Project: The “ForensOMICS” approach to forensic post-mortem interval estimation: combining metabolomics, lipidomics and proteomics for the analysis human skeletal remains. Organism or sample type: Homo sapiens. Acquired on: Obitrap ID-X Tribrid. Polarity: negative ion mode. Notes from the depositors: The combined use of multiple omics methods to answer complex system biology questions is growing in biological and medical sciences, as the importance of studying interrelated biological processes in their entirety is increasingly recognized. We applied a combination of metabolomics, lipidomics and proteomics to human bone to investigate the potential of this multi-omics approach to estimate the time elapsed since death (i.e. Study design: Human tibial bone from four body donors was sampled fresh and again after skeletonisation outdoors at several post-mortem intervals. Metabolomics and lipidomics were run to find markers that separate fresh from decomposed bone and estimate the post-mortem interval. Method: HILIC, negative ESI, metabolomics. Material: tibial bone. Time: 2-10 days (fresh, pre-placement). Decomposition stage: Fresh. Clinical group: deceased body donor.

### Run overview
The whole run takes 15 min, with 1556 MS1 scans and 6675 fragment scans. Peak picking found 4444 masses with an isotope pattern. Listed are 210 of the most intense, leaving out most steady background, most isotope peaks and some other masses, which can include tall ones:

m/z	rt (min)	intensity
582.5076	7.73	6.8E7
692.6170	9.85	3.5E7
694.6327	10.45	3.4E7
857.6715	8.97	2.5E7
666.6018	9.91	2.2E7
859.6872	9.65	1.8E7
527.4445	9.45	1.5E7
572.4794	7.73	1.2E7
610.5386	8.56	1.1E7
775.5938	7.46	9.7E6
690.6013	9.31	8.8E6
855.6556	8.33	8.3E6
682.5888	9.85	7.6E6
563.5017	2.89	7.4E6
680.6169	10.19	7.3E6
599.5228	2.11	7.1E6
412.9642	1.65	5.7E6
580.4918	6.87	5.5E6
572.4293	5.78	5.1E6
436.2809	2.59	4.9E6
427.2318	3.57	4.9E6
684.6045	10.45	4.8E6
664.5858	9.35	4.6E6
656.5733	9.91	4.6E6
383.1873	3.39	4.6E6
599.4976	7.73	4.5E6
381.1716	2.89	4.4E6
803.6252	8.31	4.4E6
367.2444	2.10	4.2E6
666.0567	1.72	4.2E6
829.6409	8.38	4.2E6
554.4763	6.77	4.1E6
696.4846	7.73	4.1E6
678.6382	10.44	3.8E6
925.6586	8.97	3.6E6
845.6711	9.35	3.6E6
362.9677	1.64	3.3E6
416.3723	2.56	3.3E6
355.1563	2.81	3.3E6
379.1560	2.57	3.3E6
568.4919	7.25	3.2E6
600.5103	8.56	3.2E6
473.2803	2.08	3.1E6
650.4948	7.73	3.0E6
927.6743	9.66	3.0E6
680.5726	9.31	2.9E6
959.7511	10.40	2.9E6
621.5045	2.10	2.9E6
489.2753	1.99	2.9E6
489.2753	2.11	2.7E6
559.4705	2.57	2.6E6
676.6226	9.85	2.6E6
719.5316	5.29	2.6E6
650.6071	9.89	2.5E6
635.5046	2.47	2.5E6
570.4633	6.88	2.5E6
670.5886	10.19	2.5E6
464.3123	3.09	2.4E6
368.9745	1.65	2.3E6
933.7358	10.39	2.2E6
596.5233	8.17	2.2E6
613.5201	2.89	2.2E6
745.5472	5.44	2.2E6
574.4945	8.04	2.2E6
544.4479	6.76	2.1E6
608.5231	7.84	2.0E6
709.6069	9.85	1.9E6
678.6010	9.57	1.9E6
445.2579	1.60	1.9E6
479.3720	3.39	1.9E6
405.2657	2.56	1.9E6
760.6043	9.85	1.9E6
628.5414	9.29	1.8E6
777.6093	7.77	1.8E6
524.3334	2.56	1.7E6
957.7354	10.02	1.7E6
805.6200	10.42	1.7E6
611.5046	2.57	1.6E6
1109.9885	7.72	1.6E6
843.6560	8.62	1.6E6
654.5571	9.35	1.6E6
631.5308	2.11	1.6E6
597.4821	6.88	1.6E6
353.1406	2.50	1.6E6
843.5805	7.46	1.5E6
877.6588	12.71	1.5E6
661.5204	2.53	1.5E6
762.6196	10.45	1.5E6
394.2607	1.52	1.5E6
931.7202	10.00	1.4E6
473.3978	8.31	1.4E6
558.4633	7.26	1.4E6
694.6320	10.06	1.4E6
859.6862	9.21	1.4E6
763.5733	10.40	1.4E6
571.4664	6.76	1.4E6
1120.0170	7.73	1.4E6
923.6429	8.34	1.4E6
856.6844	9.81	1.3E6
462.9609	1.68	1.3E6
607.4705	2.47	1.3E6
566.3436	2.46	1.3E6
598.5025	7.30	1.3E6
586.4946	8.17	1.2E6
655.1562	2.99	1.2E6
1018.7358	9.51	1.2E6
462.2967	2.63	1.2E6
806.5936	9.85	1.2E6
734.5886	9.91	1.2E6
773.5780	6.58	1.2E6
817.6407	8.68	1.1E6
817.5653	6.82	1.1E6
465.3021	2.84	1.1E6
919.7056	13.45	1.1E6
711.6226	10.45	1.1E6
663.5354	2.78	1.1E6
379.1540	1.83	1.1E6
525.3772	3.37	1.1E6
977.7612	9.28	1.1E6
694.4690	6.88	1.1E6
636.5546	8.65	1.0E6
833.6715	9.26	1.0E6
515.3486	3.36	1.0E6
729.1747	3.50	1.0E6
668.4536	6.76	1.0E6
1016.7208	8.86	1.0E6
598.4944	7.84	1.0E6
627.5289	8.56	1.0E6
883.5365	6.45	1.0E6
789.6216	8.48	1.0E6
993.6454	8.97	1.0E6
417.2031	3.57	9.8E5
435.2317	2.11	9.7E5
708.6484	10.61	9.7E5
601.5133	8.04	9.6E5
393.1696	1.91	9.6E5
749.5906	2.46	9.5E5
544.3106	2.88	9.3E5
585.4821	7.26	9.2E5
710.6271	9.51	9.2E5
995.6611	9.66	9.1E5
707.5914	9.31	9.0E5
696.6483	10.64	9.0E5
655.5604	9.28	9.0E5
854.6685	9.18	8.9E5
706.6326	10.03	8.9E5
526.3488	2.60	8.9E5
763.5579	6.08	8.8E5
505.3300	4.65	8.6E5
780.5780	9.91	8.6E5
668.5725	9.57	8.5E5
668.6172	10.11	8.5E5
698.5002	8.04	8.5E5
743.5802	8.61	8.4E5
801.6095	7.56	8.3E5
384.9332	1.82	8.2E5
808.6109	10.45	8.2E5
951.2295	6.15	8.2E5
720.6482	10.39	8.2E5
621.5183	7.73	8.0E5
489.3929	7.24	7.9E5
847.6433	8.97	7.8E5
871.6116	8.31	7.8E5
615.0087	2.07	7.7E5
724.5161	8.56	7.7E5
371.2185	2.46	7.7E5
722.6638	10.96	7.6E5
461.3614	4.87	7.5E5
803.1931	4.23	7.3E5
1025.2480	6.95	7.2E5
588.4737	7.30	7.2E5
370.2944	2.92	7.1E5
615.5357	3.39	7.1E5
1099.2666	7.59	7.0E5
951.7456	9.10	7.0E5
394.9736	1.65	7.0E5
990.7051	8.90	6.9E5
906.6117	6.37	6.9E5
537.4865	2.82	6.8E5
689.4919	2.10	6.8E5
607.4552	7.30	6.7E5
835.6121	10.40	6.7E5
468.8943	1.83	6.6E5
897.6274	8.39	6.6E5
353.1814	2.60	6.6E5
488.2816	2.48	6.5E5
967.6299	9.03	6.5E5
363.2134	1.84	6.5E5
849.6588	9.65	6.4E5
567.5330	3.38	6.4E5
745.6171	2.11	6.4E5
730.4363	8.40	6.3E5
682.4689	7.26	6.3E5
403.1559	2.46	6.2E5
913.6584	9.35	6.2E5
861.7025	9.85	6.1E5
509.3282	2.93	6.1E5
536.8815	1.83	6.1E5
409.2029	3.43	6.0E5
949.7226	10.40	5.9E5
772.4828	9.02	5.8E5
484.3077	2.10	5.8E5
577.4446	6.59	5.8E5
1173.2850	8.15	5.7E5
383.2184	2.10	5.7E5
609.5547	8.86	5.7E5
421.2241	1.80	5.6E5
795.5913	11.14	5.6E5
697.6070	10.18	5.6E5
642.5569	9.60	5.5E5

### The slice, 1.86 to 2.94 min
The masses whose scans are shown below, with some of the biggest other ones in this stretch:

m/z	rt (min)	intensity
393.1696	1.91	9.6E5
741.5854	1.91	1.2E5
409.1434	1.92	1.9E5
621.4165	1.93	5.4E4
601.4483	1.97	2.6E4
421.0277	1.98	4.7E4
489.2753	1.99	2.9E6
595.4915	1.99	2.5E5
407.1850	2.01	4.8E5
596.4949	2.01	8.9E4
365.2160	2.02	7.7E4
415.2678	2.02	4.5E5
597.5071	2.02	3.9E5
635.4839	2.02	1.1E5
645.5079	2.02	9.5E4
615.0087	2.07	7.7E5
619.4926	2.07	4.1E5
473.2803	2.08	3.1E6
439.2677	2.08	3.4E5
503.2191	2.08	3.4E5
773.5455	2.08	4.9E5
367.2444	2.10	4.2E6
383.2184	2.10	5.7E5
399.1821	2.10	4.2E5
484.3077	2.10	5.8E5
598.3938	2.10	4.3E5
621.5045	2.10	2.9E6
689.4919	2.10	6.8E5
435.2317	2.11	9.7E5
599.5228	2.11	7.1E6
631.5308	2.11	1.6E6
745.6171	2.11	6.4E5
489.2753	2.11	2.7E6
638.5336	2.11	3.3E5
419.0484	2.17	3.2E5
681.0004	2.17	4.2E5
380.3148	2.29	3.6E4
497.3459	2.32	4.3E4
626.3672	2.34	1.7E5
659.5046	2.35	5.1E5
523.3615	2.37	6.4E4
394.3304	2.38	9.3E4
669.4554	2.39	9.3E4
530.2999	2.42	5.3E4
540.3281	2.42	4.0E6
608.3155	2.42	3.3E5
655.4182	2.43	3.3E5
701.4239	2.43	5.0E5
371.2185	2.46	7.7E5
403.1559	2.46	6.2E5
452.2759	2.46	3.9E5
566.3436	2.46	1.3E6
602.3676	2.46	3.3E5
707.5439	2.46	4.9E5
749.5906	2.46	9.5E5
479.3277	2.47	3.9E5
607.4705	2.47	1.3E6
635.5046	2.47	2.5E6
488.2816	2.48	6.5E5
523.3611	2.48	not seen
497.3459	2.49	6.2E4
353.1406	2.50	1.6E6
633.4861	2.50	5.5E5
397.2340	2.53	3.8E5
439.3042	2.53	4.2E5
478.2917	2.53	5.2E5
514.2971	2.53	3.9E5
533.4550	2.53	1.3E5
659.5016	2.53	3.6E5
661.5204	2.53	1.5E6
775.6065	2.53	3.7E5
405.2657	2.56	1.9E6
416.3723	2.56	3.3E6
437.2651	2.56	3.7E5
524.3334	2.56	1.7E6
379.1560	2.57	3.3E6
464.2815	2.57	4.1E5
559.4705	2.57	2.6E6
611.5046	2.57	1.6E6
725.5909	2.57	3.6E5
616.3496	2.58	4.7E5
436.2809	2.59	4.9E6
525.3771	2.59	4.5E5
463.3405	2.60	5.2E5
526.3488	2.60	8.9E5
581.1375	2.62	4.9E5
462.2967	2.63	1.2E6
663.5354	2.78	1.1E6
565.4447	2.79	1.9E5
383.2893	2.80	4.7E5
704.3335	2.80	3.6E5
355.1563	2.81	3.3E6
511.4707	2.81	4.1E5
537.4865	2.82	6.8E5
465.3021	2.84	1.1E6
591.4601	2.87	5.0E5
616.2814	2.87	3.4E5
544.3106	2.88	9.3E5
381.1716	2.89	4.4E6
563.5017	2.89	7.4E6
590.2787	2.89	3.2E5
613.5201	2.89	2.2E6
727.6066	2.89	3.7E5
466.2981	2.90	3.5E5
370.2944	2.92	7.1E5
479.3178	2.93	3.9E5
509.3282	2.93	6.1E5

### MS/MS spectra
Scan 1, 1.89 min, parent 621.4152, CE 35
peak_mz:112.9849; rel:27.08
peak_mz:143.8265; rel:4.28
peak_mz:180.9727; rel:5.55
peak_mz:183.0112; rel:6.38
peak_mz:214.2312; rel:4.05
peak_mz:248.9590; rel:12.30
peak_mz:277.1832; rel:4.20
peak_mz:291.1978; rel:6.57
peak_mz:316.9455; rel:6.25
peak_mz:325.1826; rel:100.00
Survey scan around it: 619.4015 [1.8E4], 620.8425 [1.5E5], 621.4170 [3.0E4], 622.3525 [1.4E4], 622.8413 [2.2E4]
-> Tentative composition C36H59O8-. The selected precursor is its M+2 isotope peak. (p = 0.60) The spectrum may be mixed.

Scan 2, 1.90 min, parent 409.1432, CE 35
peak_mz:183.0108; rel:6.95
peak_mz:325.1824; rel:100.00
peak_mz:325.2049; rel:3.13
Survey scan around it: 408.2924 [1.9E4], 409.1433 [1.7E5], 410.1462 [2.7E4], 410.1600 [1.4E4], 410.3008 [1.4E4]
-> Candidate ion formulas, none certain: C24H25O4S- 0.18.

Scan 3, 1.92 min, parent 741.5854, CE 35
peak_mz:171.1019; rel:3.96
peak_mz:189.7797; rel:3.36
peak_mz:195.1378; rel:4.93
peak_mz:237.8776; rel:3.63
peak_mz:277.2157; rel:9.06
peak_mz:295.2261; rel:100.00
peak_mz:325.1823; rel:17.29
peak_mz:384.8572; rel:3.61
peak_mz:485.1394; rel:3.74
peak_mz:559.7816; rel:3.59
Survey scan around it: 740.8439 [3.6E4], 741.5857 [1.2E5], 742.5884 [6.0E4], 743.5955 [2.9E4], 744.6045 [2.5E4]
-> Candidate ion formulas, none certain: C43H81O9- 0.51; C50H77O4- 0.16. If right, neutral C43H82O9, [M-H]-. Assuming C43H81O9-: peaks explained: 295.2261 C18H31O3-, 277.2157 C18H29O2-, 195.1378 C12H19O2-.

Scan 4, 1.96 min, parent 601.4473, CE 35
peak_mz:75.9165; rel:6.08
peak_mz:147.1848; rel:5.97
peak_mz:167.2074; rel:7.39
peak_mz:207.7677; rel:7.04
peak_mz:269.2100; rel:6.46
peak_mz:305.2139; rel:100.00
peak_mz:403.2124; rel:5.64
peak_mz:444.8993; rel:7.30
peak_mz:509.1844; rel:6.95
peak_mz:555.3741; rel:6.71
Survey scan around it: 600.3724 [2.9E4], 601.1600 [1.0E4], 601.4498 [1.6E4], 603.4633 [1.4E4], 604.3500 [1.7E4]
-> Candidate ion formulas, none certain: C37H61O6- 0.18.

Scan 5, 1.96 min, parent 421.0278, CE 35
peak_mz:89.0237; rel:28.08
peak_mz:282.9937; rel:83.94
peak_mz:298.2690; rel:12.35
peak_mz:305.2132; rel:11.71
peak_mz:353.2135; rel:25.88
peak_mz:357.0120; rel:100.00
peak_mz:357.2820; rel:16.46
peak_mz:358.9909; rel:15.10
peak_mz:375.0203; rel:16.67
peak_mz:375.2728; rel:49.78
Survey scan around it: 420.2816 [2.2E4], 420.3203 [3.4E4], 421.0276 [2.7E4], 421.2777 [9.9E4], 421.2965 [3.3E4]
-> Losses from the precursor: CH2O2 + H2O to 357.0120. The spectrum may be mixed.

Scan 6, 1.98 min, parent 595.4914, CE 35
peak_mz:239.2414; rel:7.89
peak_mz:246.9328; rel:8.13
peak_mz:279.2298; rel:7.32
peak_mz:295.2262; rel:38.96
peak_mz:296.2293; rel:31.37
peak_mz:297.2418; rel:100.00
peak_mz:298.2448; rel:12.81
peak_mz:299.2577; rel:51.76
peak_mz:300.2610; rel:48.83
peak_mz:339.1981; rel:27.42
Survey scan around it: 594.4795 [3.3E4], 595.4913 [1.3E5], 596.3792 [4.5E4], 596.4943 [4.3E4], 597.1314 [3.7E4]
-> Tentative composition C36H67O6-. (p = 0.69).
Peak assignments:
  299.2577: C18H35O3-
  297.2418: C18H33O3-
  295.2262: C18H31O3-
  279.2298: C18H31O2-

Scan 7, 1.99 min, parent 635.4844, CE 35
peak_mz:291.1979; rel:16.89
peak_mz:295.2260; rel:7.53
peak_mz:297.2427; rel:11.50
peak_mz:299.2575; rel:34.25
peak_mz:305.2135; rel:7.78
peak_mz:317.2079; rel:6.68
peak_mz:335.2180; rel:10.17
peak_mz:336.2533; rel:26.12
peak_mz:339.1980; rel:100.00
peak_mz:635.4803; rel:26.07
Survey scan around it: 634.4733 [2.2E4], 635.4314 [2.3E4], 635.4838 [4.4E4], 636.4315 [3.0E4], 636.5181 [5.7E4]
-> Candidate ion formulas, none certain: C33H67N2O9- 0.17.

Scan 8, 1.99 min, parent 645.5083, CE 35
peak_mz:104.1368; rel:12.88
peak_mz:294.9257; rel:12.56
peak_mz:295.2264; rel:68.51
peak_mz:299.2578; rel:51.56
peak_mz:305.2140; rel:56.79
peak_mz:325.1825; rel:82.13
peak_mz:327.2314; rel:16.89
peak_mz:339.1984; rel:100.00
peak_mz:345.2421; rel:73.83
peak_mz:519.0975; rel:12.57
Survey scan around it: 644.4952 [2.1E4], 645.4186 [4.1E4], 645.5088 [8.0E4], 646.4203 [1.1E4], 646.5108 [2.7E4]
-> Candidate ion formulas, none certain: C40H69O6- 0.73. If right, neutral C40H70O6, [M-H]-. Assuming C40H69O6-: peaks explained: 345.2421 C22H33O3-, 339.1984 C22H27O3-, 327.2314 C22H31O2-, 325.1825 C21H25O3-, 305.2140 C19H29O3-, 299.2578 C18H35O3-, 295.2264 C18H31O3-.

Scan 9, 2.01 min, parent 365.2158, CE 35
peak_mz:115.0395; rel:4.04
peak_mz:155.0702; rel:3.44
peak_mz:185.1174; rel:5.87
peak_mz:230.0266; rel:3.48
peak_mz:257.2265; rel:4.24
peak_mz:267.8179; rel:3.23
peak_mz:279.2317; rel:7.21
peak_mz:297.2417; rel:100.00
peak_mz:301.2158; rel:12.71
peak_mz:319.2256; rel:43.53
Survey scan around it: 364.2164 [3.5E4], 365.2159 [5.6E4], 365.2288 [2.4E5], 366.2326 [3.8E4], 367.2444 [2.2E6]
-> Candidate ion formulas, none certain: C21H33O3S- 0.64. If right, neutral C21H34O3S, [M-H]-. Assuming C21H33O3S-: peaks explained: 319.2256 C20H31O3-, 301.2158 C20H29O2-, 279.2317 C18H31O2-, 257.2265 C19H29-, 185.1174 C10H17O3-, 115.0395 C5H7O3-. The spectrum may be mixed.

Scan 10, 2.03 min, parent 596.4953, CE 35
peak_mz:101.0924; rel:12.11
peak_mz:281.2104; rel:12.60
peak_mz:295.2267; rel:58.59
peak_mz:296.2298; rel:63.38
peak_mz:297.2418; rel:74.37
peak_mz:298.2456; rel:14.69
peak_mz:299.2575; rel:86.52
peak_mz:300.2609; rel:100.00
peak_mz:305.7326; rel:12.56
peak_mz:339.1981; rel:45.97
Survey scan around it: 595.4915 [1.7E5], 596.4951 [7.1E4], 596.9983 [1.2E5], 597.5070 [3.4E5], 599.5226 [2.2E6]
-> Tentative composition C36H67O6-. The selected precursor is its M+1 isotope peak. The spectrum may be mixed.

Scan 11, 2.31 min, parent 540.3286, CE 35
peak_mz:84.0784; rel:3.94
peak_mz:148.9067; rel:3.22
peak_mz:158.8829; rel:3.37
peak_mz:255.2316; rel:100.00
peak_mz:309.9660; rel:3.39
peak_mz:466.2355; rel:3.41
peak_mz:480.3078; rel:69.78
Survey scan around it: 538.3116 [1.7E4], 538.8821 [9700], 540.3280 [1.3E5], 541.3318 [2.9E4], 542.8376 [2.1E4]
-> LPC 16:0, C24H50NO7P, [M+HCOO]-; lysophosphatidylcholine by its class-specific fragments.
Peak assignments:
  480.3078: C23H47NO7P- (loss of C2H4O2)
  255.2316: C16H31O2-

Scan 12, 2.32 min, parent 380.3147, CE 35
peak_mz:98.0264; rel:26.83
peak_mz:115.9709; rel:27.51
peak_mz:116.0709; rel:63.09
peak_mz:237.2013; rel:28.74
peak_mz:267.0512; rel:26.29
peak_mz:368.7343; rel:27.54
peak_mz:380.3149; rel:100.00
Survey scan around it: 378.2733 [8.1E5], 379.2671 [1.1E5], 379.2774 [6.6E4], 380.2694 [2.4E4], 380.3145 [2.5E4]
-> Ion formula C23H42NO3-; adduct and structure open. A better scan would help confirm this. The spectrum may be mixed.

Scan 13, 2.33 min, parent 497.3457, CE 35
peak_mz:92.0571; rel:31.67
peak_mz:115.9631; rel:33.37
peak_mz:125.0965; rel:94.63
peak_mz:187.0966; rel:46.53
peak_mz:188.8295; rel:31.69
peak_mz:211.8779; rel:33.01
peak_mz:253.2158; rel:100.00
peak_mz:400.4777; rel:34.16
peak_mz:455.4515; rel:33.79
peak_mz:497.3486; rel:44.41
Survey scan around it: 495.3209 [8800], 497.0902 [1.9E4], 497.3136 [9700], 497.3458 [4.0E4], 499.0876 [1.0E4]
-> Ion formula C28H49O7-; adduct and structure open. A better scan would help confirm this.

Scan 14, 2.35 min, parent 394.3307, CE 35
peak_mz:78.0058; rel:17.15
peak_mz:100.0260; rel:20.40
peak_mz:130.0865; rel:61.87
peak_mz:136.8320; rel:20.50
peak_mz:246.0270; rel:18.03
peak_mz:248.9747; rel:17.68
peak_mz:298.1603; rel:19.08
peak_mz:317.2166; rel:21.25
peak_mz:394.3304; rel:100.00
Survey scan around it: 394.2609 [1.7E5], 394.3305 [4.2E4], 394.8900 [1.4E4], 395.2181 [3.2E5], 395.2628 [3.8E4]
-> Ion formula C24H44NO3-; adduct and structure open. A better scan would help confirm this. The spectrum may be mixed.

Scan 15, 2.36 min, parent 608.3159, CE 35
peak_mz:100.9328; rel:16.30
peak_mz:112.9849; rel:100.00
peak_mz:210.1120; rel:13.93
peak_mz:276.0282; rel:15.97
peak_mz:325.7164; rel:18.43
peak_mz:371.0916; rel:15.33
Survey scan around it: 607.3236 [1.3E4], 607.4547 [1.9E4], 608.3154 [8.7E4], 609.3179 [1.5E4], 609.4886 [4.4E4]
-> Comes out with scan 11, and together they fit one molecule, C24H50NO7P, as [M+HCOO]- there and [M+HCOO+HCOONa]- here. The ion is then C26H52NNaO11P-.
Peak assignments:
  112.9849: C2H2NaO4-

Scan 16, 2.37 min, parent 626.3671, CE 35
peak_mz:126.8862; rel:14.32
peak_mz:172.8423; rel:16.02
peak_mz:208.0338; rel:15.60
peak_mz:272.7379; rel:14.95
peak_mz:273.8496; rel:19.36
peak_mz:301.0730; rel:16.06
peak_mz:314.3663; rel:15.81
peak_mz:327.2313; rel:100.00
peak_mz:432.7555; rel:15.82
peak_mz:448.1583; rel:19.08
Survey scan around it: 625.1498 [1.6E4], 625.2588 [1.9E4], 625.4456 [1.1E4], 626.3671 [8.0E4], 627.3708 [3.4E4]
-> Tentative composition C29H57NO11P-. Another ion of the same compound would help confirm this.

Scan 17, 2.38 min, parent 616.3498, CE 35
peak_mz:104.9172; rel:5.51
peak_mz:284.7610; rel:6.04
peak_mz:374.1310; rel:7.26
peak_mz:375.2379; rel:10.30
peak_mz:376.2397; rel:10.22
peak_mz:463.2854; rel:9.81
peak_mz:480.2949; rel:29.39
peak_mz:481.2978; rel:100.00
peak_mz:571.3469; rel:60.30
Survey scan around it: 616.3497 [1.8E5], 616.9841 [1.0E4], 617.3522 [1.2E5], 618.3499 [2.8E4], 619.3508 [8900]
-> Candidate ion formulas, none certain: C27H55NO12P- 0.09.

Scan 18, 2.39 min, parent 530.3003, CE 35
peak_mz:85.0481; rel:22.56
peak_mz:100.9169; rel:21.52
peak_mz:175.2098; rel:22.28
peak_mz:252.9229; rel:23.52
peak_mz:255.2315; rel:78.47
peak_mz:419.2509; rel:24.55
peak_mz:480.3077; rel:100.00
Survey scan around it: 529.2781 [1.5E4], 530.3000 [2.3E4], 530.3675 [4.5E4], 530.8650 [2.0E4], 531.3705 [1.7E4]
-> Elutes with scan 11, and together they fit one molecule, C24H50NO7P, as [M+HCOO]- there and [M+Cl]- here. Probably LPC 16:0, C24H50NO7P, as [M+Cl]-. A better scan would help confirm this. (p = 0.79) The spectrum may be mixed.
Peak assignments:
  419.2509: C22H41ClO3P-
  255.2315: C16H31O2-

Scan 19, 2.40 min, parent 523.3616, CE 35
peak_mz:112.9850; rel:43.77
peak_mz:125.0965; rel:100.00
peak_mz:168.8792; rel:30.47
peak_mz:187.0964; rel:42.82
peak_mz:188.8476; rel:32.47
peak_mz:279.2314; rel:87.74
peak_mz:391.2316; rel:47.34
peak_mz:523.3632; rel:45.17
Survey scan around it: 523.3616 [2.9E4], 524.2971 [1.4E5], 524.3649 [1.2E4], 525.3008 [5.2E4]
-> Tentative composition C30H51O7-.
Peak assignments:
  523.3632: C30H51O7- (precursor)
  279.2314: C18H31O2-
  187.0964: C9H15O4-
  125.0965: C8H13O-

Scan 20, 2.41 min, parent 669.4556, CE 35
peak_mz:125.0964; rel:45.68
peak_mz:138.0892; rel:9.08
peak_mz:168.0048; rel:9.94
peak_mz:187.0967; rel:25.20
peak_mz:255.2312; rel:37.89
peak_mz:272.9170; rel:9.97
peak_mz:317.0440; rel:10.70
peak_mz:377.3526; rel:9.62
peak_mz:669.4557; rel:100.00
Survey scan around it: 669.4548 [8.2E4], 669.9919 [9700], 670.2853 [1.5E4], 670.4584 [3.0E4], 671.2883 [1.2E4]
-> Tentative composition C37H65O10-.
Peak assignments:
  669.4557: C37H65O10- (precursor)
  255.2312: C16H31O2-
  187.0967: C9H15O4-
  125.0964: C8H13O-

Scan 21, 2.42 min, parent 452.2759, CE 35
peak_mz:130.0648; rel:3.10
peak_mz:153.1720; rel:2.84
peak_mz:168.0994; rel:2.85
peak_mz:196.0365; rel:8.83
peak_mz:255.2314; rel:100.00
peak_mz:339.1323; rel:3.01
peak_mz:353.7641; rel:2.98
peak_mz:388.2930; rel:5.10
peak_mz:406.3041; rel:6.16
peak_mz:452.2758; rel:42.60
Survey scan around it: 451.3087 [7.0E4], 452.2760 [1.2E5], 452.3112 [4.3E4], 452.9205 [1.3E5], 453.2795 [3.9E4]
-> Probably LPE 16:0, C21H44NO7P, as [M-H]-. (p = 0.75) The spectrum may be mixed.
Peak assignments:
  452.2758: C21H43NO7P- (precursor)
  255.2314: C16H31O2-
  196.0365: C5H11NO5P-

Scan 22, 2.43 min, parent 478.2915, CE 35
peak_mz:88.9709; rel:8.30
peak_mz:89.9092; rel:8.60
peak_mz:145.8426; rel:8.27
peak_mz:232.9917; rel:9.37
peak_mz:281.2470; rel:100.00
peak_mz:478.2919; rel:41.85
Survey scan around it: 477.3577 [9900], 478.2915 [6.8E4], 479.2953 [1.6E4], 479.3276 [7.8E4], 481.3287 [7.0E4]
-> Probably LPE 18:1, C23H46NO7P, as [M-H]-. (p = 0.70).
Peak assignments:
  478.2919: C23H45NO7P- (precursor)
  281.2470: C18H33O2-

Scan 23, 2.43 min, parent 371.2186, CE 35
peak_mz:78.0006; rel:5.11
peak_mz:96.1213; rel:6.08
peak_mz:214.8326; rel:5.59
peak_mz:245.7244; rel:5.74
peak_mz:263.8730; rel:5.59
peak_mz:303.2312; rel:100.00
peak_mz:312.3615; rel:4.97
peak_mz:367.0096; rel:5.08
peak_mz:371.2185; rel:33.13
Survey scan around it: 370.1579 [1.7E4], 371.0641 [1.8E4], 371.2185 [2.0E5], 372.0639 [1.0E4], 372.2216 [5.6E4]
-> Candidate ion formulas, none certain: C23H31O4- 0.13.

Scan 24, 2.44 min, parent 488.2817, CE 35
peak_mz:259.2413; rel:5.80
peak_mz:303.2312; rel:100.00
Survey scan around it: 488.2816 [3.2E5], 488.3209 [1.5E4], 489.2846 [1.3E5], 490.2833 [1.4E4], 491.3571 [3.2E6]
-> Candidate ion formulas, none certain: C24H42NO9- 0.26.

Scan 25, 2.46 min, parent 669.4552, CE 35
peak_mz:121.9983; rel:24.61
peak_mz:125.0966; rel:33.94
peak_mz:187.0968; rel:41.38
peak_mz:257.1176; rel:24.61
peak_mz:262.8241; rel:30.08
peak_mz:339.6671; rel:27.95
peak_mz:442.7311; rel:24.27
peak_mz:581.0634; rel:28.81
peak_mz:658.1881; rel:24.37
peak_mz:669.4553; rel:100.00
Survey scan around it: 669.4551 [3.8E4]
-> Ion formula C37H65O10-; adduct and structure open. A better scan would help confirm this.

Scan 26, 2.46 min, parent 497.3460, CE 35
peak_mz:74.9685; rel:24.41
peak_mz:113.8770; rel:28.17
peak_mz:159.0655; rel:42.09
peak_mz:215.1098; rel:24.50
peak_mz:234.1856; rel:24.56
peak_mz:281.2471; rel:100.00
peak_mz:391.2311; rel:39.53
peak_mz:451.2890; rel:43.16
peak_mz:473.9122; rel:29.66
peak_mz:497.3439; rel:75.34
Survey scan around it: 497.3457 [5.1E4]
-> Ion formula C28H49O7-; adduct and structure open. A better scan would help confirm this.

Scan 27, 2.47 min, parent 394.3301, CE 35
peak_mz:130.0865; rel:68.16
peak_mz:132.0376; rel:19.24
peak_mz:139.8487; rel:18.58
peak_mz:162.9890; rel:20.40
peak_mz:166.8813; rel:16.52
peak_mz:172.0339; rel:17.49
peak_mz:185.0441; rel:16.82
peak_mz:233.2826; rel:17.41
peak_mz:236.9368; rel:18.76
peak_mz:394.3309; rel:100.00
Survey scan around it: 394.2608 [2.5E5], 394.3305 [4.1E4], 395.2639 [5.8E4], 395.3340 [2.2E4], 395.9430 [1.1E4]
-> Ion formula C24H44NO3-; adduct and structure open. A better scan would help confirm this. The spectrum may be mixed.

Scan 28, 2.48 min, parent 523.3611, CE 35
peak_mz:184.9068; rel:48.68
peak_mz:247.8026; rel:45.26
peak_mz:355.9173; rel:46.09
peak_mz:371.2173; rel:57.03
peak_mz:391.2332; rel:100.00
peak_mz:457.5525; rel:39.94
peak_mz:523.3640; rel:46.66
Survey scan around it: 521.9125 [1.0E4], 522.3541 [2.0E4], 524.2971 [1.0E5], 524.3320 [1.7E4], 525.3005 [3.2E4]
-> Ion formula C30H51O7-; adduct and structure open. A better scan would help confirm this. Much of the strong signal is not assigned to this ion.

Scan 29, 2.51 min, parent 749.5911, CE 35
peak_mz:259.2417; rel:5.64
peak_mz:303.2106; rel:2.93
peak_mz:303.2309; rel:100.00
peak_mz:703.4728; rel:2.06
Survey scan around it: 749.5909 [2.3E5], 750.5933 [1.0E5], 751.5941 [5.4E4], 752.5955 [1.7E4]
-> Candidate ion formulas, none certain: C45H81O8- 0.67; C40H81N2O10- 0.09. If right, neutral C45H82O8, [M-H]-. Assuming C45H81O8-: assigned product ions: 303.2309 C20H31O2-, 259.2417 C19H31-.

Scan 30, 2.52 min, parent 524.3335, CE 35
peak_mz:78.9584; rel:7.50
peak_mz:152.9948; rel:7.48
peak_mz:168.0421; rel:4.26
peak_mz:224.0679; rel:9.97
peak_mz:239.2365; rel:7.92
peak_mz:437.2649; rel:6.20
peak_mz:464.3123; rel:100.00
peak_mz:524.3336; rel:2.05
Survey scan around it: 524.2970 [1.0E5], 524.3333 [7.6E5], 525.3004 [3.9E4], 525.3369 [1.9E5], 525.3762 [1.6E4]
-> C25H51NO8P-; most likely C24H50NO6P as [M+HCOO]-. No structure assigned. (p = 0.97).
Peak assignments:
  524.3336: C25H51NO8P- (precursor)
  464.3123: C23H47NO6P- (loss of C2H4O2)
  437.2649: C21H42O7P- (loss of C4H9NO)
  239.2365: C16H31O-
  224.0679: C7H15NO5P-
  168.0421: C4H11NO4P-
  152.9948: C3H6O5P-
  78.9584: O3P-

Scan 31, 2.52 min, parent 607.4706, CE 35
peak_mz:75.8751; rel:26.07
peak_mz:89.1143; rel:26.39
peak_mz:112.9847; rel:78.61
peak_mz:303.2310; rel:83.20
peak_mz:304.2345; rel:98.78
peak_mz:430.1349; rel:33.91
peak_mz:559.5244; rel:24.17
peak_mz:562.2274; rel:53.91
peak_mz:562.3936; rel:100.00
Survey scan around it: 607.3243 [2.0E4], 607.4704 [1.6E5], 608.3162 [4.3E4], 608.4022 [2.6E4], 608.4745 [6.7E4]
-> Tentative composition C40H63O4-. A better scan would help confirm this. Much of the strong signal is not assigned to this ion.

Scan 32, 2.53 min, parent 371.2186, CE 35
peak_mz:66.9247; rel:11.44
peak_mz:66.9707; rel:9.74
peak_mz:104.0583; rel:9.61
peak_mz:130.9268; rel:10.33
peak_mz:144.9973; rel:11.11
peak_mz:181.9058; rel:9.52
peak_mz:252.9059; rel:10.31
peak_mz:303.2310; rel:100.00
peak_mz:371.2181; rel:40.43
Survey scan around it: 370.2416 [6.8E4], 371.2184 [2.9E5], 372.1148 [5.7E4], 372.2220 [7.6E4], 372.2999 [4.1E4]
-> Candidate ion formulas, none certain: C23H31O4- 0.13.

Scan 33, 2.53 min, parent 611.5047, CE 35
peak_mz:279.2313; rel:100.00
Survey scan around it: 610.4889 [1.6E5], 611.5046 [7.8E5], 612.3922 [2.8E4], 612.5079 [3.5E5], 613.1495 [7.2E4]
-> Tentative composition C40H67O4-. (p = 0.85).
Peak assignments:
  279.2313: C18H31O2-

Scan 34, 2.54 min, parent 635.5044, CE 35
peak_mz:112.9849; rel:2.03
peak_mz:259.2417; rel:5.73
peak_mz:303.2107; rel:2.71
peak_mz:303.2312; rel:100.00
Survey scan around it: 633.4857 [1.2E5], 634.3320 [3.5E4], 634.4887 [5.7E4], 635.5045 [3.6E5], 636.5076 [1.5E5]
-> Candidate ion formulas, none certain: C42H67O4- 0.73; C34H71N2O6S- 0.15. If right, neutral C42H68O4, [M-H]-. Assuming C42H67O4-: peaks explained: 303.2312 C20H31O2-, 259.2417 C19H31-.

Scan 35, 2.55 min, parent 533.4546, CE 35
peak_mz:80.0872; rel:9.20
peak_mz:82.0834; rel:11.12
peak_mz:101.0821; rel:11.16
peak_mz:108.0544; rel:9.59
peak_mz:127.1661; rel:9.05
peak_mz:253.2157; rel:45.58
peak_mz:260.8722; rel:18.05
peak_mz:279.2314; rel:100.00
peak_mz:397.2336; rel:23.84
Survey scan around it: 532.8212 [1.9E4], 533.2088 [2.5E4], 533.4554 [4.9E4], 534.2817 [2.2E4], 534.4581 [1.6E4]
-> Ion formula C34H61O4-; adduct and structure open. (p = 0.92). Likely class: Fatty Acyls. A better scan would help confirm this.
Peak assignments:
  279.2314: C18H31O2-
  253.2157: C16H29O2-

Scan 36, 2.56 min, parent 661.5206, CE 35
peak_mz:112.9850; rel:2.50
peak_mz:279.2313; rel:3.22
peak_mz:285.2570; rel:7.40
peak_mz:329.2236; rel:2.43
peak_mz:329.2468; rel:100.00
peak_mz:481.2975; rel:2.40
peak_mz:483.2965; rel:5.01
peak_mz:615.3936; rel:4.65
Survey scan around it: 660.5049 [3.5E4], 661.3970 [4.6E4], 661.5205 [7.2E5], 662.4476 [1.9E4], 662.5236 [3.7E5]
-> Tentative composition C44H69O4-. (p = 0.64).
Peak assignments:
  329.2468: C22H33O2-
  285.2570: C21H33-
Structure candidates for C44H70O4 [M-H]-, most likely first:
  CCC=CCC=CCC=CCC=CCC=CCCCCCC(=O)OC(C=CCC=CCC=CCCCCC)CCCCCCCC(=O)O 45%
  not listed 55%

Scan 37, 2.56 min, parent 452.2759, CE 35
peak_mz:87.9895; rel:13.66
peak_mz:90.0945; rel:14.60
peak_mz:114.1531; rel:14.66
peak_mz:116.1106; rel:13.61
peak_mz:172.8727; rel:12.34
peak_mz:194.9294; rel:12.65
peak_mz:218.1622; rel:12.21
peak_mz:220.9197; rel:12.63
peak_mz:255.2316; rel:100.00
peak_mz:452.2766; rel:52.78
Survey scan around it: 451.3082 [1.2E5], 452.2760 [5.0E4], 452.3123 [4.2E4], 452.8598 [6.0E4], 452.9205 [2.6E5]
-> Tentative composition C21H43NO7P-. The spectrum may be mixed.

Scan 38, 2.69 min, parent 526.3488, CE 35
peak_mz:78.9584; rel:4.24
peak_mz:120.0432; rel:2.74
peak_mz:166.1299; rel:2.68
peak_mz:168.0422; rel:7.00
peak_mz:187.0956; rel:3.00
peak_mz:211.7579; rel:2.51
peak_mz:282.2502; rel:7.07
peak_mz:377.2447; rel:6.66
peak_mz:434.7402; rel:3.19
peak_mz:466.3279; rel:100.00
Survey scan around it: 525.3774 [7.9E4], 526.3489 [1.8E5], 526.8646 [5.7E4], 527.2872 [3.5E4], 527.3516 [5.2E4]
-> C25H53NO8P-; most likely C24H52NO6P as [M+HCOO]-. No structure assigned. (p = 0.98).
Peak assignments:
  466.3279: C23H49NO6P- (loss of C2H4O2)
  377.2447: C19H38O5P-
  168.0422: C4H11NO4P-
  78.9584: O3P-

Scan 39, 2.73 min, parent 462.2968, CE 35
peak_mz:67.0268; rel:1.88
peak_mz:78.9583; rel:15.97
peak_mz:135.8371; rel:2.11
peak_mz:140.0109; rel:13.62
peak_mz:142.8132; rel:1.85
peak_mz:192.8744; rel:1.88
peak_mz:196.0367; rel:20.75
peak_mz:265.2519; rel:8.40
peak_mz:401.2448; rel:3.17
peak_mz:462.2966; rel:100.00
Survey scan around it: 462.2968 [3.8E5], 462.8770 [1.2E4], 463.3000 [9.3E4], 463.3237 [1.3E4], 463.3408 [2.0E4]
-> Ion formula C23H45NO6P-; adduct and structure open. (p = 1.00).
Peak assignments:
  462.2966: C23H45NO6P- (precursor)
  401.2448: C21H38O5P- (loss of C2H7NO)
  265.2519: C18H33O-
  196.0367: C5H11NO5P-
  140.0109: C2H7NO4P-
  78.9583: O3P-

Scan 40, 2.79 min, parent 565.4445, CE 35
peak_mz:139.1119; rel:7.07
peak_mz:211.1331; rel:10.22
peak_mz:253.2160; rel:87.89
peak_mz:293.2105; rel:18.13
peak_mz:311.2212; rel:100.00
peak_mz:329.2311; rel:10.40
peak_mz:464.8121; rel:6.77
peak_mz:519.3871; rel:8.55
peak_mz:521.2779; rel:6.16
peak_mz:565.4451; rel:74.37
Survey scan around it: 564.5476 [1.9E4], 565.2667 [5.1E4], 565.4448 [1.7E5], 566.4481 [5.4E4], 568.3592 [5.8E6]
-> Ion formula C34H61O6-; adduct and structure open. (p = 0.98).
Peak assignments:
  565.4451: C34H61O6- (precursor)
  329.2311: C18H33O5-
  311.2212: C18H31O4-
  293.2105: C18H29O3-
  253.2160: C16H29O2-
  211.1331: C12H19O3-
  139.1119: C9H15O-

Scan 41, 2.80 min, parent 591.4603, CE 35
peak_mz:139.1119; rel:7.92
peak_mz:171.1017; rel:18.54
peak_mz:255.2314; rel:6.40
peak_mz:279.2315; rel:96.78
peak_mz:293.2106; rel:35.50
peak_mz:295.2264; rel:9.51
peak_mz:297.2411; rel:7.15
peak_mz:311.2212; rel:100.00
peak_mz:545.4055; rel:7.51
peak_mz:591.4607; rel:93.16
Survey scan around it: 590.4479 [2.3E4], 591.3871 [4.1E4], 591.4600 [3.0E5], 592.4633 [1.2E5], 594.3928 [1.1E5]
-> Ion formula C36H63O6-; adduct and structure open. (p = 0.99). Likely class: Fatty Acyls.
Peak assignments:
  591.4607: C36H63O6- (precursor)
  311.2212: C18H31O4-
  297.2411: C18H33O3-
  295.2264: C18H31O3-
  293.2106: C18H29O3-
  279.2315: C18H31O2-
  255.2314: C16H31O2-
  171.1017: C9H15O3-
  139.1119: C9H15O-

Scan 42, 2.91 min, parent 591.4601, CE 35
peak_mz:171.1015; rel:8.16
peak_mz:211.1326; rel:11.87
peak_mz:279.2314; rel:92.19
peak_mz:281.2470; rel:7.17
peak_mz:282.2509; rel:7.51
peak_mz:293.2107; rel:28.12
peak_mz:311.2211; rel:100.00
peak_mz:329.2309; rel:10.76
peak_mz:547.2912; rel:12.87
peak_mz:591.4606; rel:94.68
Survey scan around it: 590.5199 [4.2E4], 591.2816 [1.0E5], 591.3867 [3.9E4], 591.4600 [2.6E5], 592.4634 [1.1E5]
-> Ion formula C36H63O6-; adduct and structure open. (p = 1.00).
Peak assignments:
  591.4606: C36H63O6- (precursor)
  329.2309: C18H33O5-
  311.2211: C18H31O4-
  293.2107: C18H29O3-
  281.2470: C18H33O2-
  279.2314: C18H31O2-
  211.1326: C12H19O3-
  171.1015: C9H15O3-

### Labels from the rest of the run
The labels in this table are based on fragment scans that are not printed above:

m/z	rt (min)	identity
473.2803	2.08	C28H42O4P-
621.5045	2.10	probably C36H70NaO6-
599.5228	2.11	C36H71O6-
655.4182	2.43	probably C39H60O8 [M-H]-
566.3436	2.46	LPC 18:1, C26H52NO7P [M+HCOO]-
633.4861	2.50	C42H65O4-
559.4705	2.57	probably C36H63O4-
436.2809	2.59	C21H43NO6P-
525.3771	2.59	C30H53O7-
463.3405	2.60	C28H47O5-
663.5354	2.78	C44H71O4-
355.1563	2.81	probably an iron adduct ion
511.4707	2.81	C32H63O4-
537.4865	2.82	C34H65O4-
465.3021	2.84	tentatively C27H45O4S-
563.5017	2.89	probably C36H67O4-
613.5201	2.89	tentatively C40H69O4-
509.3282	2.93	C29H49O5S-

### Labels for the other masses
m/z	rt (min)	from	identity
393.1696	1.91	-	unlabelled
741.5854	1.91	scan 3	unlabelled
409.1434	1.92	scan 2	unlabelled
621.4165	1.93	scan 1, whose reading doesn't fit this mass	unlabelled
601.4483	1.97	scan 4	unlabelled
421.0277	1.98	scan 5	unlabelled
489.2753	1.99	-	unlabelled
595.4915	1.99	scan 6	tentatively C36H67O6-
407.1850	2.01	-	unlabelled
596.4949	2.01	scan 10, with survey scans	probably an isotope peak of 595.4915
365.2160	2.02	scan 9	unlabelled
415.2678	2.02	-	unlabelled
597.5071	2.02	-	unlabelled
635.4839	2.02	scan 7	unlabelled
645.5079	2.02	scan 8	unlabelled
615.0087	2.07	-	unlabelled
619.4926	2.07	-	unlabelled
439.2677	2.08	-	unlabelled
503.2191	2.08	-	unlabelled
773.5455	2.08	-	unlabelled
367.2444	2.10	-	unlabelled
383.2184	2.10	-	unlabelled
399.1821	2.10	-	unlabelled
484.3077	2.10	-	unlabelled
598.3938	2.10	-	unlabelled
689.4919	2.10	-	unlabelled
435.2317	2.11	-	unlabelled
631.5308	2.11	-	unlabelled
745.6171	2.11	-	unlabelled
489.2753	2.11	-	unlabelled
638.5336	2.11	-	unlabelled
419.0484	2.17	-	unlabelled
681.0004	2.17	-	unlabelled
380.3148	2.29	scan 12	probably C23H42NO3- (the spectrum may be mixed)
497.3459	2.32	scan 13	probably C28H49O7-
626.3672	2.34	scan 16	tentatively C29H57NO11P-
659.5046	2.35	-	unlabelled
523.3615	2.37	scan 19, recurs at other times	tentatively C30H51O7- (perhaps background, or a peak's tail)
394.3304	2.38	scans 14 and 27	probably C24H44NO3- (the spectrum may be mixed)
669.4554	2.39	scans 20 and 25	tentatively C37H65O10-
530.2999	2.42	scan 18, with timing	probably [M+Cl]- of the molecule that gives 540.3281 (LPC 16:0)
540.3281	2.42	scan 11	LPC 16:0, C24H50NO7P [M+HCOO]-
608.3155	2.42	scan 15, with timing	probably [M+HCOO+HCOONa]- of the molecule that gives 540.3281 (LPC 16:0)
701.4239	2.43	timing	probably [M+HCOO]- of the molecule that gives 655.4182 (C39H60O8)
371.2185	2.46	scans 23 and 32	unlabelled
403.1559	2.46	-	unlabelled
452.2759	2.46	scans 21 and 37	likely LPE 16:0, C21H44NO7P [M-H]- (the spectrum may be mixed)
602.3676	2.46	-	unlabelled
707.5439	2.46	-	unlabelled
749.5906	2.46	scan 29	unlabelled
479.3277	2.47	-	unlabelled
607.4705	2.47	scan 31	tentatively C40H63O4- (the spectrum may be mixed)
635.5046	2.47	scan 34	unlabelled
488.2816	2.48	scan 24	unlabelled
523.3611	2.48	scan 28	probably C30H51O7- (the spectrum may be mixed) (not in the survey scan, so doubtful)
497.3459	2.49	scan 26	probably C28H49O7-
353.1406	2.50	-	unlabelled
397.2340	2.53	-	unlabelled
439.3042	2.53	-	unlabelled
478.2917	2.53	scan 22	likely LPE 18:1, C23H46NO7P [M-H]-
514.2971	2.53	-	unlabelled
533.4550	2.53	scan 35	probably C34H61O4-
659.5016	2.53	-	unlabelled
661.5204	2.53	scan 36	tentatively C44H69O4-
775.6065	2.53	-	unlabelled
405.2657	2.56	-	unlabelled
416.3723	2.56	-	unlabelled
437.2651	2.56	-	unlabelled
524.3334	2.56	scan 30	probably C24H50NO6P [M+HCOO]-
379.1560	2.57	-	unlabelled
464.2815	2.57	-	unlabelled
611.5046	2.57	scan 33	tentatively C40H67O4-
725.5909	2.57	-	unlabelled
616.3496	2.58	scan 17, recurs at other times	unlabelled (perhaps background, or a peak's tail)
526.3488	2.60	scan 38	probably C24H52NO6P [M+HCOO]-
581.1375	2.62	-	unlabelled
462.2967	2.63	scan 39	C23H45NO6P-
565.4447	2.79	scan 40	C34H61O6-
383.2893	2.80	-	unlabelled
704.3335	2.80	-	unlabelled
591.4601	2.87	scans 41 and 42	C36H63O6-
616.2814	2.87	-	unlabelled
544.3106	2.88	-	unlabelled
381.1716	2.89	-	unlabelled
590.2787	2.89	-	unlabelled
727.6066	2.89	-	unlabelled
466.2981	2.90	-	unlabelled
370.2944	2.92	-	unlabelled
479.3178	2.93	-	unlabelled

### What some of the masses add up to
- At 2.42 min, 3 masses probably come from one molecule, LPC 16:0 (C24H50NO7P): 540.3281 [M+HCOO]-, 530.2999 [M+Cl]- and 608.3155 [M+HCOO+HCOONa]-.
- At 2.43 min, 2 masses probably come from one molecule, C39H60O8: 655.4182 [M-H]- and 701.4239 [M+HCOO]-.